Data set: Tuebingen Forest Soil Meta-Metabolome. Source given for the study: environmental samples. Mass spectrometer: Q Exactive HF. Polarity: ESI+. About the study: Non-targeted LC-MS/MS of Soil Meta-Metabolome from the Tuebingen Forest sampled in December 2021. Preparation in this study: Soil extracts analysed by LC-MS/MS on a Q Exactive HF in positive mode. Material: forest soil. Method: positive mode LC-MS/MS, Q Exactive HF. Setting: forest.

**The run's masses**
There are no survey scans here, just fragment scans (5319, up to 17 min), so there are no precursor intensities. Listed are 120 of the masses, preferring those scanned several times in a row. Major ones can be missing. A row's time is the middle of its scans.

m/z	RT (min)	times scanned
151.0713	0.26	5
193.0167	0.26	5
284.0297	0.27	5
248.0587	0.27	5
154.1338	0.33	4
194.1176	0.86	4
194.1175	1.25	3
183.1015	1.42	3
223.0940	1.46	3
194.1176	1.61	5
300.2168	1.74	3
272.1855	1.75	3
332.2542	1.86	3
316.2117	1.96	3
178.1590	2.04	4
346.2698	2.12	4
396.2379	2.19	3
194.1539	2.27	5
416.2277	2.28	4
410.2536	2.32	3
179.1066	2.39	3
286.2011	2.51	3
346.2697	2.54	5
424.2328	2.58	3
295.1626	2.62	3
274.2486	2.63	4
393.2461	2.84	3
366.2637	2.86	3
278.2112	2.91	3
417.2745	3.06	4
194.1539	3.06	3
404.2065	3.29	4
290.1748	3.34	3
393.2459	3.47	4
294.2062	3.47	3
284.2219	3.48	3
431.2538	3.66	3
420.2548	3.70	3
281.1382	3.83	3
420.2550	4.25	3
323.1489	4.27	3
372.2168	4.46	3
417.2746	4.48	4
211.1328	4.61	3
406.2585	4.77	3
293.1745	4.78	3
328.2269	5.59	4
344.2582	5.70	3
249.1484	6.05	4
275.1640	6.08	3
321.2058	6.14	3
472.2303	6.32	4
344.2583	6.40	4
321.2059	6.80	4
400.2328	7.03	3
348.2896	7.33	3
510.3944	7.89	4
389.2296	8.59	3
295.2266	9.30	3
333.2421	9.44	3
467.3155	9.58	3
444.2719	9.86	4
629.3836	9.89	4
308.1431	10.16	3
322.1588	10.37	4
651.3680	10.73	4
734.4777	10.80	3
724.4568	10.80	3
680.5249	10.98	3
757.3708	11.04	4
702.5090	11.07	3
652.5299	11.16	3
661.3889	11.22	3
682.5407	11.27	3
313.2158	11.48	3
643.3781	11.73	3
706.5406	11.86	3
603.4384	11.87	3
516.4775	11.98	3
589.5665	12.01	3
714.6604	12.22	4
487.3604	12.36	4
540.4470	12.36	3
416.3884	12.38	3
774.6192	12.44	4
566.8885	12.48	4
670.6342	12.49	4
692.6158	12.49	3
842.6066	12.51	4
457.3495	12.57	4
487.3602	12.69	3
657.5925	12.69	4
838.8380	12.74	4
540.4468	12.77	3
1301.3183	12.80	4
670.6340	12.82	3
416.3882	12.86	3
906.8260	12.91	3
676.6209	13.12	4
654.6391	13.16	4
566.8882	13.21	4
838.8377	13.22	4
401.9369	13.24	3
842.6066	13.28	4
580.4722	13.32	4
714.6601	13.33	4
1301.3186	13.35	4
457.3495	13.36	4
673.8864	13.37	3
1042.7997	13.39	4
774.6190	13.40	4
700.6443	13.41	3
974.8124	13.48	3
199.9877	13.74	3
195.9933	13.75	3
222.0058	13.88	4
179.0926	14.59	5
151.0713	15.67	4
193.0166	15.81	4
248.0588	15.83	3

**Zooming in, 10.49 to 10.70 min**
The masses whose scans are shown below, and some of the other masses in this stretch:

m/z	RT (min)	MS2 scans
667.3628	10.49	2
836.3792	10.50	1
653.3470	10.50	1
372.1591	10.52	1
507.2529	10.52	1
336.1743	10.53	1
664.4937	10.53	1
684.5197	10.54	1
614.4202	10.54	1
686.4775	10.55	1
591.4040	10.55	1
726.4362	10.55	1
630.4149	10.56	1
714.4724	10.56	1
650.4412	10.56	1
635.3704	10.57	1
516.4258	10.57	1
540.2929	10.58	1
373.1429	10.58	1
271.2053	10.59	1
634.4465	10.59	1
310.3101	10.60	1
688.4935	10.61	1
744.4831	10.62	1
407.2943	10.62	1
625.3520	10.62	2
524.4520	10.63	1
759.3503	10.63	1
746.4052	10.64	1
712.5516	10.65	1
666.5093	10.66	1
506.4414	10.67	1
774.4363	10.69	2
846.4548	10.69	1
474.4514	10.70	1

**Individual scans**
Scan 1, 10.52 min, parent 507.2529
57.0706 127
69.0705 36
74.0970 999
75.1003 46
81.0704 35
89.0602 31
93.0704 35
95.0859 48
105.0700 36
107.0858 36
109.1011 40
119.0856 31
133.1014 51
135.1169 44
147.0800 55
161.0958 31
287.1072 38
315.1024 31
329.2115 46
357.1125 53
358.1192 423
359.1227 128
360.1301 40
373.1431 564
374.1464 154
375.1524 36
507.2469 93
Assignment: Small ions: 74.0970 C4H12N+.

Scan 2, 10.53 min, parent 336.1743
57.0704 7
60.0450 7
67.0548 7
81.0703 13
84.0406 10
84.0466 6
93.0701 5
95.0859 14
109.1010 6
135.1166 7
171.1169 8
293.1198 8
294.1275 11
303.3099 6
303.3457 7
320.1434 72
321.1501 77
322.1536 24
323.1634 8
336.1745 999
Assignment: Losses from the precursor: C3H6 to 294.1275. Small ions: 171.1169 C13H15+, 109.1010 C8H13+, 95.0859 C7H11+, 93.0701 C7H9+, 81.0703 C6H9+, 67.0548 C5H7+, 57.0704 C4H9+.

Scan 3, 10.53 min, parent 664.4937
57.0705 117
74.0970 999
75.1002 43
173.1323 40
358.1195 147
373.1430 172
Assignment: Small ions: 74.0970 C4H12N+. Candidate ion formulas, none certain: C42H66NO5+ 0.47.

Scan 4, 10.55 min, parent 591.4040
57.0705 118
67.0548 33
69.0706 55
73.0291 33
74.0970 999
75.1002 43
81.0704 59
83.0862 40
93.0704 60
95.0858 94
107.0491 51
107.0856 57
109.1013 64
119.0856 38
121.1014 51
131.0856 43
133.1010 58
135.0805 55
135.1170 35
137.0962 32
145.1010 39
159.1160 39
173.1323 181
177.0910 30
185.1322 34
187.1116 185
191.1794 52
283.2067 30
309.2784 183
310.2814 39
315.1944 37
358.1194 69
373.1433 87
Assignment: Small ions: 135.0805 C9H11O+, 109.1013 C8H13+, 107.0856 C8H11+, 107.0491 C7H7O+, 95.0858 C7H11+, 93.0704 C7H9+, 81.0704 C6H9+, 74.0970 C4H12N+.

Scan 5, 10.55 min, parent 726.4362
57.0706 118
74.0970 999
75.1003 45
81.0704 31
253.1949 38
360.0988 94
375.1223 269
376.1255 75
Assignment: Small ions: 74.0970 C4H12N+. Candidate ion formulas, none certain: C45H60NO7+ 0.38.

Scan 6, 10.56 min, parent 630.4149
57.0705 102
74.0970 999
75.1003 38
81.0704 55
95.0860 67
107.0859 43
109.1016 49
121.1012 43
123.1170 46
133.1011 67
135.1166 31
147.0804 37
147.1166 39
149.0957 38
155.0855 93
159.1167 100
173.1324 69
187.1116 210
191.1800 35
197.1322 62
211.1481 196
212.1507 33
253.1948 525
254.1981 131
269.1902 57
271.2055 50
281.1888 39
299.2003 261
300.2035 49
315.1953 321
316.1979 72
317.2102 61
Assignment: Best ion formula, uncertain: C40H56NO5+. This ion alone may not settle the call. Estimated probability 0.66.
Peak formulas, by exact mass: 57.0705 C4H9+; 74.0970 C4H12N+; 81.0704 C6H9+; 95.0860 C7H11+; 107.0859 C8H11+; 109.1016 C8H13+; 155.0855 C12H11+; 187.1116 C13H15O+; 197.1322 C15H17+; 211.1481 C16H19+; 253.1948 C19H25+; 269.1902 C19H25O+; 271.2055 C19H27O+; 299.2003 C20H27O2+; 315.1953 C20H27O3+

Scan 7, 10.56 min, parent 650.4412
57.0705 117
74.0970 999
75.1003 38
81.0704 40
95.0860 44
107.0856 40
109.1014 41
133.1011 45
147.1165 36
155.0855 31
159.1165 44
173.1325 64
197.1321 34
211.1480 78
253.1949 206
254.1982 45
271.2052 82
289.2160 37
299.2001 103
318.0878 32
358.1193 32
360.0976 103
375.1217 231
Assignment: Best ion formula, uncertain: C40H60NO6+. Estimated probability 0.79.
Peak formulas, by exact mass: 57.0705 C4H9+; 95.0860 C7H11+; 107.0856 C8H11+; 109.1014 C8H13+; 211.1480 C16H19+; 253.1949 C19H25+; 271.2052 C19H27O+; 299.2001 C20H27O2+

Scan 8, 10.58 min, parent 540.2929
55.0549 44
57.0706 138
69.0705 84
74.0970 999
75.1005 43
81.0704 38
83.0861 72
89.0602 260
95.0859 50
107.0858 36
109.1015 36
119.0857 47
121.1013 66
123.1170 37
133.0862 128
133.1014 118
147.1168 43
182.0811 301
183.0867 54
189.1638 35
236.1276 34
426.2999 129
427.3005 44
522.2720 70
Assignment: Small ions: 95.0859 C7H11+, 89.0602 C4H9O2+, 83.0861 C6H11+, 74.0970 C4H12N+. Candidate ion formulas, none certain: C29H43NNaO7+ 0.17.

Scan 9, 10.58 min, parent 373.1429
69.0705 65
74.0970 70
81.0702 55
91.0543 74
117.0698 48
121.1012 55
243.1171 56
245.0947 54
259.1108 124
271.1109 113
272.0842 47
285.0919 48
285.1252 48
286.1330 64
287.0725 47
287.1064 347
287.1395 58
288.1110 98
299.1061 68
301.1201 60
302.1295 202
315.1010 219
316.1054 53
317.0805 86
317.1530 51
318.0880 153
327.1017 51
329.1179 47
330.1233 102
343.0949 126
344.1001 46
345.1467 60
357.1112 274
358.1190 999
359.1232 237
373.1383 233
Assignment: Best ion formula, uncertain: C24H21O4+.

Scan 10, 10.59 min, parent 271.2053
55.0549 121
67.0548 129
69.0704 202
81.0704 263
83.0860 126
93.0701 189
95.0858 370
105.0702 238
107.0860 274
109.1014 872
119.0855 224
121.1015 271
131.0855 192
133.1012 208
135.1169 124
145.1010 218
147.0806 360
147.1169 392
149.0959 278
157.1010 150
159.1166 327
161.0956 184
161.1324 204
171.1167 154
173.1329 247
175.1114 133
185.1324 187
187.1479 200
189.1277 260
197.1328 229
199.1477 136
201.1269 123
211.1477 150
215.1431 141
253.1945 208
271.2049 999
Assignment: Ion formula C19H27O+; adduct and structure open. Estimated probability 1.00.
Peak formulas, by exact mass: 55.0549 C4H7+; 67.0548 C5H7+; 69.0704 C5H9+; 81.0704 C6H9+; 83.0860 C6H11+; 93.0701 C7H9+; 95.0858 C7H11+; 105.0702 C8H9+; 107.0860 C8H11+; 109.1014 C8H13+; 119.0855 C9H11+; 147.0806 C10H11O+; 157.1010 C12H13+; 161.0956 C11H13O+; 161.1324 C12H17+; 171.1167 C13H15+; 175.1114 C12H15O+ (loss of C7H12); 185.1324 C14H17+ (loss of C5H10O); 187.1479 C14H19+ (loss of C5H8O); 189.1277 C13H17O+ (loss of C6H10); 197.1328 C15H17+ (loss of C4H10O); 199.1477 C15H19+ (loss of C4H8O); 201.1269 C14H17O+ (loss of C5H10); 211.1477 C16H19+ (loss of C3H8O); 215.1431 C15H19O+ (loss of C4H8); 253.1945 C19H25+ (loss of H2O); 271.2049 C19H27O+ (precursor)

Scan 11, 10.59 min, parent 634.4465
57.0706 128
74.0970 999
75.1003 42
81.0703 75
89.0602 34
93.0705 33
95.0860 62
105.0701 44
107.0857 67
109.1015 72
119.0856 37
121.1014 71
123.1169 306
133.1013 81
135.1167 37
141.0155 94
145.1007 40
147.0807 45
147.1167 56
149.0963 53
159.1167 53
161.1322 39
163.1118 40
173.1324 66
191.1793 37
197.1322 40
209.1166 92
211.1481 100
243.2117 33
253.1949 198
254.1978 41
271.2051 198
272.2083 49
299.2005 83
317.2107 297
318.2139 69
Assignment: Ion formula C40H60NO5+; adduct and structure open. Estimated probability 1.00. Likely class: Prenol lipids.
Peak formulas, by exact mass: 57.0706 C4H9+; 81.0703 C6H9+; 95.0860 C7H11+; 105.0701 C8H9+; 107.0857 C8H11+; 109.1015 C8H13+; 147.0807 C10H11O+; 209.1166 C12H17O3+; 211.1481 C16H19+; 253.1949 C19H25+; 271.2051 C19H27O+; 299.2005 C20H27O2+; 317.2107 C20H29O3+

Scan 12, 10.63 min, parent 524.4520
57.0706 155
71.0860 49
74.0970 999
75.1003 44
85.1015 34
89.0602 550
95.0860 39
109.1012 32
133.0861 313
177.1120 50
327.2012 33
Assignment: Ion formula C28H62NO7+; adduct and structure open. Estimated probability 0.99. Likely class: Organooxygen compounds.
Peak formulas, by exact mass: 57.0706 C4H9+; 71.0860 C5H11+

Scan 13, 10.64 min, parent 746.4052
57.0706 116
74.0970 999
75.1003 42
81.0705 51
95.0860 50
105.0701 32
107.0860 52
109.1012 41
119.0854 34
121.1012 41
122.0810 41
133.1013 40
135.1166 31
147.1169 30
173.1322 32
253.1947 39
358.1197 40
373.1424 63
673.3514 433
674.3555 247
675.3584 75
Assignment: Small ions: 107.0860 C8H11+, 74.0970 C4H12N+.

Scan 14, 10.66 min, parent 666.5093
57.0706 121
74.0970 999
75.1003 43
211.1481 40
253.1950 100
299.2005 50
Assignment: Candidate ion formulas, none certain: C42H68NO5+ 0.38.

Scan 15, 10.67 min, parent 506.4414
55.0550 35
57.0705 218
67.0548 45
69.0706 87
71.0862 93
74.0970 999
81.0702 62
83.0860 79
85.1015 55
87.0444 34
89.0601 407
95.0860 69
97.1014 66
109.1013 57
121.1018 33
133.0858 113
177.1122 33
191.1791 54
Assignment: Best ion formula, uncertain: C28H60NO6+. Estimated probability 0.84.
Peak formulas, by exact mass: 57.0705 C4H9+; 67.0548 C5H7+; 69.0706 C5H9+; 71.0862 C5H11+; 81.0702 C6H9+; 83.0860 C6H11+; 85.1015 C6H13+; 95.0860 C7H11+; 97.1014 C7H13+; 109.1013 C8H13+; 191.1791 C14H23+

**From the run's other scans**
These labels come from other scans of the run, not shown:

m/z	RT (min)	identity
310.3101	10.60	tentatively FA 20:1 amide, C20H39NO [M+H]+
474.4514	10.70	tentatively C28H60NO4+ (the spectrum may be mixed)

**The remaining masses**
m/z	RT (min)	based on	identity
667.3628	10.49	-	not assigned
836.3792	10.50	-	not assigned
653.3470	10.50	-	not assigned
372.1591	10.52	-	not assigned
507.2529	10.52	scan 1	not assigned
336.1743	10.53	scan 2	not assigned
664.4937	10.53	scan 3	not assigned
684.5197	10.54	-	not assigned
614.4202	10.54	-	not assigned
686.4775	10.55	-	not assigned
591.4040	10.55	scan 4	not assigned
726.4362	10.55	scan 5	not assigned
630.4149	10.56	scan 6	tentatively C40H56NO5+
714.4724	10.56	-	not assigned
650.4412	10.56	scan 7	tentatively C40H60NO6+
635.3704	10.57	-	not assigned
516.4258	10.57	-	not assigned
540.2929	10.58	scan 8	not assigned
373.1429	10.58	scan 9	tentatively C24H21O4+
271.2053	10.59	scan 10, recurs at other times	C19H27O+ (perhaps background, or a peak's tail)
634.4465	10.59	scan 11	C40H60NO5+
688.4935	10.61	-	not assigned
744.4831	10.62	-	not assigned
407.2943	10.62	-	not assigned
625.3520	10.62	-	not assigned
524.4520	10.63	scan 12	C28H62NO7+
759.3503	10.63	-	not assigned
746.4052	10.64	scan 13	not assigned
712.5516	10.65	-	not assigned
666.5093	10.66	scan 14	not assigned
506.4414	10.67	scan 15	tentatively C28H60NO6+
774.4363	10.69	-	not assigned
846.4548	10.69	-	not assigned